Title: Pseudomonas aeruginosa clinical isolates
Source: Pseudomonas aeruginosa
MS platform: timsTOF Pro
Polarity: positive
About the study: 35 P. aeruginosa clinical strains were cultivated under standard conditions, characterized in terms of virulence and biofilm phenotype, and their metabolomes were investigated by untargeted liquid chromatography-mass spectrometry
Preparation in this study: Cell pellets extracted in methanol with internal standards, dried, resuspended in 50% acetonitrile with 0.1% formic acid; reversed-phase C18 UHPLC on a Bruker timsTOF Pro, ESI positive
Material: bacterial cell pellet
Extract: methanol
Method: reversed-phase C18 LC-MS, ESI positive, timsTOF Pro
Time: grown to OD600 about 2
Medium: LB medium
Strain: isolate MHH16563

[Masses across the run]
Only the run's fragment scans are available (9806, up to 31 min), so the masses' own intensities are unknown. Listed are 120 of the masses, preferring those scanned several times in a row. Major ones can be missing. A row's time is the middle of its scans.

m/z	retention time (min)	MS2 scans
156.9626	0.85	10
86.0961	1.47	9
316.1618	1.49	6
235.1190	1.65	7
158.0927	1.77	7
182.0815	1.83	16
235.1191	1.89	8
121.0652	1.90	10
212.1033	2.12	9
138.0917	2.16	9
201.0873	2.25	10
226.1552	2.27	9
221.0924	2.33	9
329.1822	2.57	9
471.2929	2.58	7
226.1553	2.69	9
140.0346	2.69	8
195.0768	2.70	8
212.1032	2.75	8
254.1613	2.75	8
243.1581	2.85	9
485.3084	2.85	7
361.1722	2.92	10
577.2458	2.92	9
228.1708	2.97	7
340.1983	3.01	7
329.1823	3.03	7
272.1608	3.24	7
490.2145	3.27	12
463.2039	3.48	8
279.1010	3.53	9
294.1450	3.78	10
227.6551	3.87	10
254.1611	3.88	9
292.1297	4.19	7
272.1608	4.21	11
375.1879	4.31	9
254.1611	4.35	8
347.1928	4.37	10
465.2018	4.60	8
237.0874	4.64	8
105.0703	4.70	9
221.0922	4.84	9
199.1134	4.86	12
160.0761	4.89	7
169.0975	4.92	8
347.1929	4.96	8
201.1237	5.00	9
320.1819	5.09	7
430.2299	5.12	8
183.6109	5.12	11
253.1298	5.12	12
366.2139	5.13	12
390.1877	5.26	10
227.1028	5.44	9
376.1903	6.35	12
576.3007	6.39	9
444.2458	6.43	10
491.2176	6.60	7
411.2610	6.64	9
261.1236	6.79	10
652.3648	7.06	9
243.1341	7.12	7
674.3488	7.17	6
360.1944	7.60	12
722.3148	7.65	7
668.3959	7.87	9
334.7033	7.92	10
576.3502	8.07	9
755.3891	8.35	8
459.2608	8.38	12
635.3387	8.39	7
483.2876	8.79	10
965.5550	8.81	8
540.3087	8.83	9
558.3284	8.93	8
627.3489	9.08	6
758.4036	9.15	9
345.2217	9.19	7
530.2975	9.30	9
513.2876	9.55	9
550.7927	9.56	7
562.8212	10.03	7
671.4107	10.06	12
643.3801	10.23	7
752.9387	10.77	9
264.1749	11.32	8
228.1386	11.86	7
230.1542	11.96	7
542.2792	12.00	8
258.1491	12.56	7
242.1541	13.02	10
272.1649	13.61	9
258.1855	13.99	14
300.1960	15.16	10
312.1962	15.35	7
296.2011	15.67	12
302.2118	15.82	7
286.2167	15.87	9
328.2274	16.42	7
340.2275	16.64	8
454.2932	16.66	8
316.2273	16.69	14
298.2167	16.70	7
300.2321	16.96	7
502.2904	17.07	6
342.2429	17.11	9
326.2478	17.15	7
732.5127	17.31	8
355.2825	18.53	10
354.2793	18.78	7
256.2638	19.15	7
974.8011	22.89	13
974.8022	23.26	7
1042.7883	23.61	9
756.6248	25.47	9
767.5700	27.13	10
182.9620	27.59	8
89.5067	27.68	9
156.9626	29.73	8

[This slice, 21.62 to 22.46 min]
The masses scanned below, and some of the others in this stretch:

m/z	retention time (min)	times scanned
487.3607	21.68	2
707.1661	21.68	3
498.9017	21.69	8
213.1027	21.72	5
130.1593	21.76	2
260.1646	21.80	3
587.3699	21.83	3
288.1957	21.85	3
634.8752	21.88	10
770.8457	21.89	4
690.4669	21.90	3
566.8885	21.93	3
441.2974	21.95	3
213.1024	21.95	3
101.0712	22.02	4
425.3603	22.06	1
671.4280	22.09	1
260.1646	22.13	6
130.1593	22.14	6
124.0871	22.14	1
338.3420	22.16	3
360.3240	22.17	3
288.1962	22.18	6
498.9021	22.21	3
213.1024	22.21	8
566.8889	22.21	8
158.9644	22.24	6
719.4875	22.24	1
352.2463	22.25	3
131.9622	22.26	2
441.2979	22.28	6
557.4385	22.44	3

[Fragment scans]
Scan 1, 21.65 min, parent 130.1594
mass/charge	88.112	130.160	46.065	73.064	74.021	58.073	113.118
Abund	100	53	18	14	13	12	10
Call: Composition C8H20N+; not identified further. Likely class: Organonitrogen compounds.
Peaks:
  46.065: C2H8N+ (loss of C6H12)
  88.112: C5H14N+ (loss of C3H6)
  130.160: C8H20N+ (precursor)

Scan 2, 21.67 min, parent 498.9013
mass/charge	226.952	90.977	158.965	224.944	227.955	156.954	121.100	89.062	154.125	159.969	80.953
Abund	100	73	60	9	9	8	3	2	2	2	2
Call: Reads as salt cluster ion.

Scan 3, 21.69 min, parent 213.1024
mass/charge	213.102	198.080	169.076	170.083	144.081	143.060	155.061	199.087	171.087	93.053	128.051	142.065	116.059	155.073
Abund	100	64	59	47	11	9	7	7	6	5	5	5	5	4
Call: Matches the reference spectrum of Harmine. Formula C13H12N2O, ion [M+H]+, structure c12ccc(OC)cc1[nH]c1c(C)nccc12. (Alkaloids and derivatives > Harmala alkaloids).
Peaks:
  142.065: C10H8N+ (loss of C3H5NO)
  144.081: C10H10N+ (loss of C3H3NO)
  155.061: C10H7N2+ (loss of C3H6O)
  169.076: C11H9N2+ (loss of C2H4O)
  198.080: C12H10N2O+•
  213.102: C13H13N2O+ (precursor)

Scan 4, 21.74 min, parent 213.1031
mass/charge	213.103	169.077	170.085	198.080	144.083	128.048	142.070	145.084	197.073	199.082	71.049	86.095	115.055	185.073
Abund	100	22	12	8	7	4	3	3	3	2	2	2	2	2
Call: C13H13N2O+; most likely C13H12N2O as [M+H]+. No structure assigned. This scan alone may not settle the call.
Peaks:
  71.049: C4H7O+
  115.055: C9H7+ (loss of C4H6N2O)
  169.077: C11H9N2+ (loss of C2H4O)
  170.085: C11H10N2+•
  213.103: C13H13N2O+ (precursor)
Possible structures for C13H12N2O [M+H]+ (probability):
  Harmine, COc1ccc2c(c1)[nH]c1c(C)nccc12 31%
  6-Methoxyharman, COc1ccc2[nH]c3c(C)nccc3c2c1 10%
  none of these 59%

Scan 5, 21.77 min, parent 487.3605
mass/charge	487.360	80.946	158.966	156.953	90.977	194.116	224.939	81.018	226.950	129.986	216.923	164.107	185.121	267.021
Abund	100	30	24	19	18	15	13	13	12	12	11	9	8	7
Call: Small ions: 164.107 C10H14NO+. No confident formula. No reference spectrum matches.

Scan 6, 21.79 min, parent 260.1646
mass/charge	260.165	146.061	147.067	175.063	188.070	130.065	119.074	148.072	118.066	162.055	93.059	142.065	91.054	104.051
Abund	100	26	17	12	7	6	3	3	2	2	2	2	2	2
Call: Tentatively 2-heptyl-3-hydroxy-4(1H)-Quinolone, CCCCCCCc1nc2ccccc2c(O)c1O (C16H21NO2, [M+H]+). Likely class: Quinolines and derivatives.
Peaks:
  91.054: C7H7+
  104.051: C7H6N+
  118.066: C8H8N+
  130.065: C9H8N+
  142.065: C10H8N+
  146.061: C9H8NO+
  147.067: C9H9NO+•
  162.055: C9H8NO2+ (loss of C7H14)
  175.063: C10H9NO2+•
  188.070: C11H10NO2+ (loss of C5H12)
  260.165: C16H22NO2+ (precursor)
Possible structures for C16H21NO2 [M+H]+ (probability):
  2-heptyl-3-hydroxy-4(1H)-Quinolone, CCCCCCCc1nc2ccccc2c(O)c1O 69%
  none of these 31%

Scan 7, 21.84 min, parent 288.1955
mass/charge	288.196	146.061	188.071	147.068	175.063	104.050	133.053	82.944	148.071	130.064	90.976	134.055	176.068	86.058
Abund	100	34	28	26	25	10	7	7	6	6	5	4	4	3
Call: Composition C18H26NO2+; not identified further. Likely class: Quinolines and derivatives.
Peaks:
  104.050: C7H6N+
  133.053: C8H7NO+•
  146.061: C9H8NO+
  147.068: C9H9NO+•
  175.063: C10H9NO2+•
  188.071: C11H10NO2+
  288.196: C18H26NO2+ (precursor)

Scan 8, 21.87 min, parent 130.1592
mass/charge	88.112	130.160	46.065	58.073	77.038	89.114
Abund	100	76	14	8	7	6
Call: Composition C8H20N+; not identified further. Likely class: Organonitrogen compounds.
Peaks:
  46.065: C2H8N+ (loss of C6H12)
  88.112: C5H14N+ (loss of C3H6)
  130.160: C8H20N+ (precursor)

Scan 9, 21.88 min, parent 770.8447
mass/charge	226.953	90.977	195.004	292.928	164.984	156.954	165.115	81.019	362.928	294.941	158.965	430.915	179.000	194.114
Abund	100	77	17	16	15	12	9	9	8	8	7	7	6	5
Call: Probably not a sample metabolite as such: salt cluster ion, C8H15O23P2Na10+.

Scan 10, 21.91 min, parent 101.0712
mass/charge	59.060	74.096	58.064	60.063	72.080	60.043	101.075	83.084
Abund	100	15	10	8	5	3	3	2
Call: C4H9N2O+; most likely C4H8N2O as [M+H]+. No structure assigned. Likely class: Carboxylic acids and derivatives. This scan alone may not settle the call.
Peaks:
  59.060: C2H7N2+ (loss of C2H2O)
Possible structures for C4H8N2O [M+H]+ (probability):
  N-(1-aminoethylidene)acetamide, CC(=O)N=C(C)N 18%
  N-(methyliminomethyl)acetamide, CN=CNC(C)=O 4%
  none of these 78%

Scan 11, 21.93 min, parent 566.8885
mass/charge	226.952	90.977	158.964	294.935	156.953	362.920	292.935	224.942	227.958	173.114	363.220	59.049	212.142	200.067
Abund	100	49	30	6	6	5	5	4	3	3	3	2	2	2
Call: Reads as salt cluster ion.

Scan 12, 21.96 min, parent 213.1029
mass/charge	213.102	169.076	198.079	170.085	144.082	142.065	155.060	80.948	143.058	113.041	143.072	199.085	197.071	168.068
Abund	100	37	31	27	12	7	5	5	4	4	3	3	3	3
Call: Level 2: Harmine | C13H12N2O | [M+H]+ | COc1ccc2c(c1)[nH]c1c(C)nccc12. Belongs to Alkaloids and derivatives / Harmala alkaloids.
Peaks:
  142.065: C10H8N+ (loss of C3H5NO)
  155.060: C10H7N2+ (loss of C3H6O)
  169.076: C11H9N2+ (loss of C2H4O)
  170.085: C11H10N2+•
  198.079: C12H10N2O+•
  213.102: C13H13N2O+ (precursor)

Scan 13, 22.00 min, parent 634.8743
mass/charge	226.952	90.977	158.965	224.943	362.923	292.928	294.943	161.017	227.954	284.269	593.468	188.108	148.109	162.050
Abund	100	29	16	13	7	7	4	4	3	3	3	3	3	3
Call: Reads as salt cluster ion.

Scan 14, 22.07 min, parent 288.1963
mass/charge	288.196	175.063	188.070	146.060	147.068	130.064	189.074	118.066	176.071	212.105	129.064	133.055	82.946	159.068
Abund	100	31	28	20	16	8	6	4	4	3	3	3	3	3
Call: Composition C18H26NO2+; not identified further. Likely class: Quinolines and derivatives.
Peaks:
  130.064: C9H8N+
  146.060: C9H8NO+
  147.068: C9H9NO+•
  175.063: C10H9NO2+•
  176.071: C10H10NO2+
  188.070: C11H10NO2+
  288.196: C18H26NO2+ (precursor)

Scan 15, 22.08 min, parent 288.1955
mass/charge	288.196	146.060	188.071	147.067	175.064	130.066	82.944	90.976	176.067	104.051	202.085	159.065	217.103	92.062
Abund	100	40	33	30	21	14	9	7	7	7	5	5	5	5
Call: Composition C18H26NO2+; not identified further. Likely class: Quinolines and derivatives.
Peaks:
  92.062: C7H8+•
  130.066: C9H8N+
  146.060: C9H8NO+
  147.067: C9H9NO+•
  175.064: C10H9NO2+•
  188.071: C11H10NO2+
  288.196: C18H26NO2+ (precursor)

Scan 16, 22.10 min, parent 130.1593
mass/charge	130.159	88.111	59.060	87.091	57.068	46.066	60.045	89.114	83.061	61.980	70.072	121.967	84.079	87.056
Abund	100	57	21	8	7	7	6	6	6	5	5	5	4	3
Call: Composition C8H20N+; not identified further. Likely class: Organonitrogen compounds. This scan alone may not settle the call.
Peaks:
  46.066: C2H8N+ (loss of C6H12)
  88.111: C5H14N+ (loss of C3H6)
  130.159: C8H20N+ (precursor)

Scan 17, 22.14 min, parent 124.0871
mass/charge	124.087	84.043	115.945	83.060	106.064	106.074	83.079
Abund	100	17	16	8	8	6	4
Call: Composition C6H10N3+; not identified further. This scan alone may not settle the call.

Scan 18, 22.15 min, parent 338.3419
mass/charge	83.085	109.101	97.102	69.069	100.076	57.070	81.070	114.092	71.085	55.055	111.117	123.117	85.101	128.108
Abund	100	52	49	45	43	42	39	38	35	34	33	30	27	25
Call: A weak lead: FA 22:1 amide, C22H43NO, [M+H]+.
Peaks:
  55.055: C4H7+
  57.070: C4H9+
  69.069: C5H9+
  71.085: C5H11+
  81.070: C6H9+
  83.085: C6H11+
  85.101: C6H13+
  97.102: C7H13+
  100.076: C5H10NO+
  109.101: C8H13+
  111.117: C8H15+
  114.092: C6H12NO+
  123.117: C9H15+
  128.108: C7H14NO+

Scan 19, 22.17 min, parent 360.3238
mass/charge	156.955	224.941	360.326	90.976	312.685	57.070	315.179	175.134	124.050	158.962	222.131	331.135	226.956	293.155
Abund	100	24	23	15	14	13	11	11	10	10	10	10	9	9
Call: Elutes with scan 18, and the two masses fit one molecule, C22H43NO, as [M+H]+ there and [M+Na]+ here. The ion is then C22H43NNaO+.

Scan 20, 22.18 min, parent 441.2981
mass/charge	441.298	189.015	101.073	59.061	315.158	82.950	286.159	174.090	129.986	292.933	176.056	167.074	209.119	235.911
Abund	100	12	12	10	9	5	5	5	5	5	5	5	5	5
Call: Best ion formula, uncertain: C26H42NaO4+. This scan alone may not settle the call.

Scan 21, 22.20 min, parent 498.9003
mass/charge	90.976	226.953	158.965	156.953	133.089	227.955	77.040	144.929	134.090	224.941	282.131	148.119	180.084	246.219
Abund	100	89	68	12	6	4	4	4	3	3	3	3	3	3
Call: Reads as salt cluster ion.

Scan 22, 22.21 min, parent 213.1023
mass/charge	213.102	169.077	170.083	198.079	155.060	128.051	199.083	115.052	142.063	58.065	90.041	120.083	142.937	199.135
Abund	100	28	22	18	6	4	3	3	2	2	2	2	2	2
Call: Tentatively Harmine, COc1ccc2c(c1)[nH]c1c(C)nccc12 (C13H12N2O, [M+H]+). This scan alone may not settle the call.
Peaks:
  58.065: C3H8N+
  128.051: C9H6N+ (loss of C4H7NO)
  155.060: C10H7N2+ (loss of C3H6O)
  169.077: C11H9N2+ (loss of C2H4O)
  198.079: C12H10N2O+•
  213.102: C13H13N2O+ (precursor)
Possible structures for C13H12N2O [M+H]+ (probability):
  Harmine, COc1ccc2c(c1)[nH]c1c(C)nccc12 57%
  6-Methoxyharman, COc1ccc2[nH]c3c(C)nccc3c2c1 13%
  7-methoxy-1-methyl-5H-pyrido[4,3-b]indole, COc1ccc2c(c1)[nH]c1ccnc(C)c12 3%
  none of these 27%

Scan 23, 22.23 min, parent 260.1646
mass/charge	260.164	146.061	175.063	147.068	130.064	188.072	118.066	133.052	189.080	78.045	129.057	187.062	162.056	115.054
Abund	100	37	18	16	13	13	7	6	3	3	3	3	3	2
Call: Tentatively 2-heptyl-3-hydroxy-4(1H)-Quinolone, CCCCCCCc1nc2ccccc2c(O)c1O (C16H21NO2, [M+H]+). Likely class: Quinolines and derivatives.
Peaks:
  115.054: C9H7+
  118.066: C8H8N+
  133.052: C8H7NO+•
  146.061: C9H8NO+
  147.068: C9H9NO+•
  162.056: C9H8NO2+ (loss of C7H14)
  175.063: C10H9NO2+•
  260.164: C16H22NO2+ (precursor)
Possible structures for C16H21NO2 [M+H]+ (probability):
  2-heptyl-3-hydroxy-4(1H)-Quinolone, CCCCCCCc1nc2ccccc2c(O)c1O 69%
  none of these 31%

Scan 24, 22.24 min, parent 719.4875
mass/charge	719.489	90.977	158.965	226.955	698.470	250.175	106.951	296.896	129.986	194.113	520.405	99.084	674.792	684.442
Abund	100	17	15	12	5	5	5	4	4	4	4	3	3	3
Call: Best ion formula, uncertain: C38H72O10P+. This scan alone may not settle the call.

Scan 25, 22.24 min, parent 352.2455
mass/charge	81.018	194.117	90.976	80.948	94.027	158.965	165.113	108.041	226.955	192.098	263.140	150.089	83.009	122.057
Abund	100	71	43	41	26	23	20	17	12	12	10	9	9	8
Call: Best ion formula, uncertain: C18H35NNaO4+. This scan alone may not settle the call.

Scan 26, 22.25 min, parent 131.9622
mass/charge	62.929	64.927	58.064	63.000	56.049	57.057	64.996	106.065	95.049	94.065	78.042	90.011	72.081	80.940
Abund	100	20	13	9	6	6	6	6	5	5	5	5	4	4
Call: Reads as inorganic or metal-containing ion.

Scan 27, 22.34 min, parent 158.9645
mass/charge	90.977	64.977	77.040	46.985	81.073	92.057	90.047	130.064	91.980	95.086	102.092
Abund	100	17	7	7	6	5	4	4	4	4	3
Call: Reads as salt cluster ion. This scan alone may not settle the call.

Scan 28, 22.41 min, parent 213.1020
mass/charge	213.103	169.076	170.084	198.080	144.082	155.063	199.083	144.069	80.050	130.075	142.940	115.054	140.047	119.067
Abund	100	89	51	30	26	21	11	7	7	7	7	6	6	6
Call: [M+H]+ of C13H12N2O, probably Harmine, COc1ccc2c(c1)[nH]c1c(C)nccc12. Likely class: Harmala alkaloids.
Peaks:
  80.050: C5H6N+
  115.054: C9H7+ (loss of C4H6N2O)
  144.082: C10H10N+ (loss of C3H3NO)
  169.076: C11H9N2+ (loss of C2H4O)
  170.084: C11H10N2+•
  198.080: C12H10N2O+•
  213.103: C13H13N2O+ (precursor)
Possible structures for C13H12N2O [M+H]+ (probability):
  Harmine, COc1ccc2c(c1)[nH]c1c(C)nccc12 86%
  none of these 14%

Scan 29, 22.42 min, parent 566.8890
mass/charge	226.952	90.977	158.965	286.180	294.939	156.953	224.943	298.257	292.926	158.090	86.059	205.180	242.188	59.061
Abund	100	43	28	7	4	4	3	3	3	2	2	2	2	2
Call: Reads as salt cluster ion.

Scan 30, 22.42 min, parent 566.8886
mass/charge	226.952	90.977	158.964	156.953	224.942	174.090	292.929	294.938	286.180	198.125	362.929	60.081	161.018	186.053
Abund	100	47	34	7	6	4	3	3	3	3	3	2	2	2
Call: Reads as salt cluster ion.

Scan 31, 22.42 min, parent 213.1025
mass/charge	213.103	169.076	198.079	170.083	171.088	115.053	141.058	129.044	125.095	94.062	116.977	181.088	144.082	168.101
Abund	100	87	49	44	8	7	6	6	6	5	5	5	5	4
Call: C13H13N2O+; most likely C13H12N2O as [M+H]+. No structure assigned. This scan alone may not settle the call.
Peaks:
  115.053: C9H7+ (loss of C4H6N2O)
  129.044: C8H5N2+ (loss of C5H8O)
  144.082: C10H10N+ (loss of C3H3NO)
  169.076: C11H9N2+ (loss of C2H4O)
  198.079: C12H10N2O+•
  213.103: C13H13N2O+ (precursor)
Possible structures for C13H12N2O [M+H]+ (probability):
  Harmine, COc1ccc2c(c1)[nH]c1c(C)nccc12 39%
  6-Methoxyharman, COc1ccc2[nH]c3c(C)nccc3c2c1 12%
  none of these 49%

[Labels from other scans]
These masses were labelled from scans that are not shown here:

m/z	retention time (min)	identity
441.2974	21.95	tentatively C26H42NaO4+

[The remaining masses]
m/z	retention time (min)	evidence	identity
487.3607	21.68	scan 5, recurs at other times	unknown (perhaps background, or a peak's tail)
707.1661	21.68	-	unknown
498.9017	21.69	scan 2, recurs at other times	probably a salt cluster ion (perhaps background, or a peak's tail)
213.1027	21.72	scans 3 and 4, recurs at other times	putatively Harmine, C13H12N2O [M+H]+ (perhaps background, or a peak's tail)
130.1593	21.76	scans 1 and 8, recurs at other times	C8H20N+ (perhaps background, or a peak's tail)
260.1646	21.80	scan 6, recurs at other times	tentatively 2-heptyl-3-hydroxy-4(1H)-Quinolone, C16H21NO2 [M+H]+ (perhaps background, or a peak's tail)
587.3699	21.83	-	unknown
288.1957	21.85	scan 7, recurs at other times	C18H26NO2+ (perhaps background, or a peak's tail)
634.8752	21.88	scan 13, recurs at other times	probably a salt cluster ion (perhaps background, or a peak's tail)
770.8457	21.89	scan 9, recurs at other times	probably a salt cluster ion (perhaps background, or a peak's tail)
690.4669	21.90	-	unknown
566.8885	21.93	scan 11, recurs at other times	probably a salt cluster ion (perhaps background, or a peak's tail)
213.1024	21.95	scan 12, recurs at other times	putatively Harmine, C13H12N2O [M+H]+ (perhaps background, or a peak's tail)
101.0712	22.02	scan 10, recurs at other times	probably C4H8N2O [M+H]+ (perhaps background, or a peak's tail)
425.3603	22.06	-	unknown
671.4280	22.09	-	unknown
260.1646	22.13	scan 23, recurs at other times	tentatively 2-heptyl-3-hydroxy-4(1H)-Quinolone, C16H21NO2 [M+H]+ (perhaps background, or a peak's tail)
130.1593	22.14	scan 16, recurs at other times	probably C8H20N+ (perhaps background, or a peak's tail)
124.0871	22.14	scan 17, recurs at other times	probably C6H10N3+ (perhaps background, or a peak's tail)
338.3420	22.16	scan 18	tentatively FA 22:1 amide, C22H43NO [M+H]+, usually a lab contaminant
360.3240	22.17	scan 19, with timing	probably [M+Na]+ of the molecule that gives 338.3420 (tentatively FA 22:1 amide), usually a lab contaminant
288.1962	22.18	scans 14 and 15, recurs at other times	C18H26NO2+ (perhaps background, or a peak's tail)
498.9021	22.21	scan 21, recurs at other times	probably a salt cluster ion (perhaps background, or a peak's tail)
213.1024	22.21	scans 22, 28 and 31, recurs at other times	likely Harmine, C13H12N2O [M+H]+ (perhaps background, or a peak's tail)
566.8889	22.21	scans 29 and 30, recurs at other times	probably a salt cluster ion (perhaps background, or a peak's tail)
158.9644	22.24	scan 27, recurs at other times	probably a salt cluster ion (perhaps background, or a peak's tail)
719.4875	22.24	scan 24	tentatively C38H72O10P+
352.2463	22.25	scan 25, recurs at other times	tentatively C18H35NNaO4+ (perhaps background, or a peak's tail)
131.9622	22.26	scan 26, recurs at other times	probably an inorganic or metal-containing ion (perhaps background, or a peak's tail)
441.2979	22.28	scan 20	tentatively C26H42NaO4+
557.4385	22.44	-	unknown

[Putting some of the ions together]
- At 22.16 min, 2 masses probably come from one molecule, tentatively FA 22:1 amide (C22H43NO), usually a lab contaminant: 338.3420 [M+H]+ and 360.3240 [M+Na]+.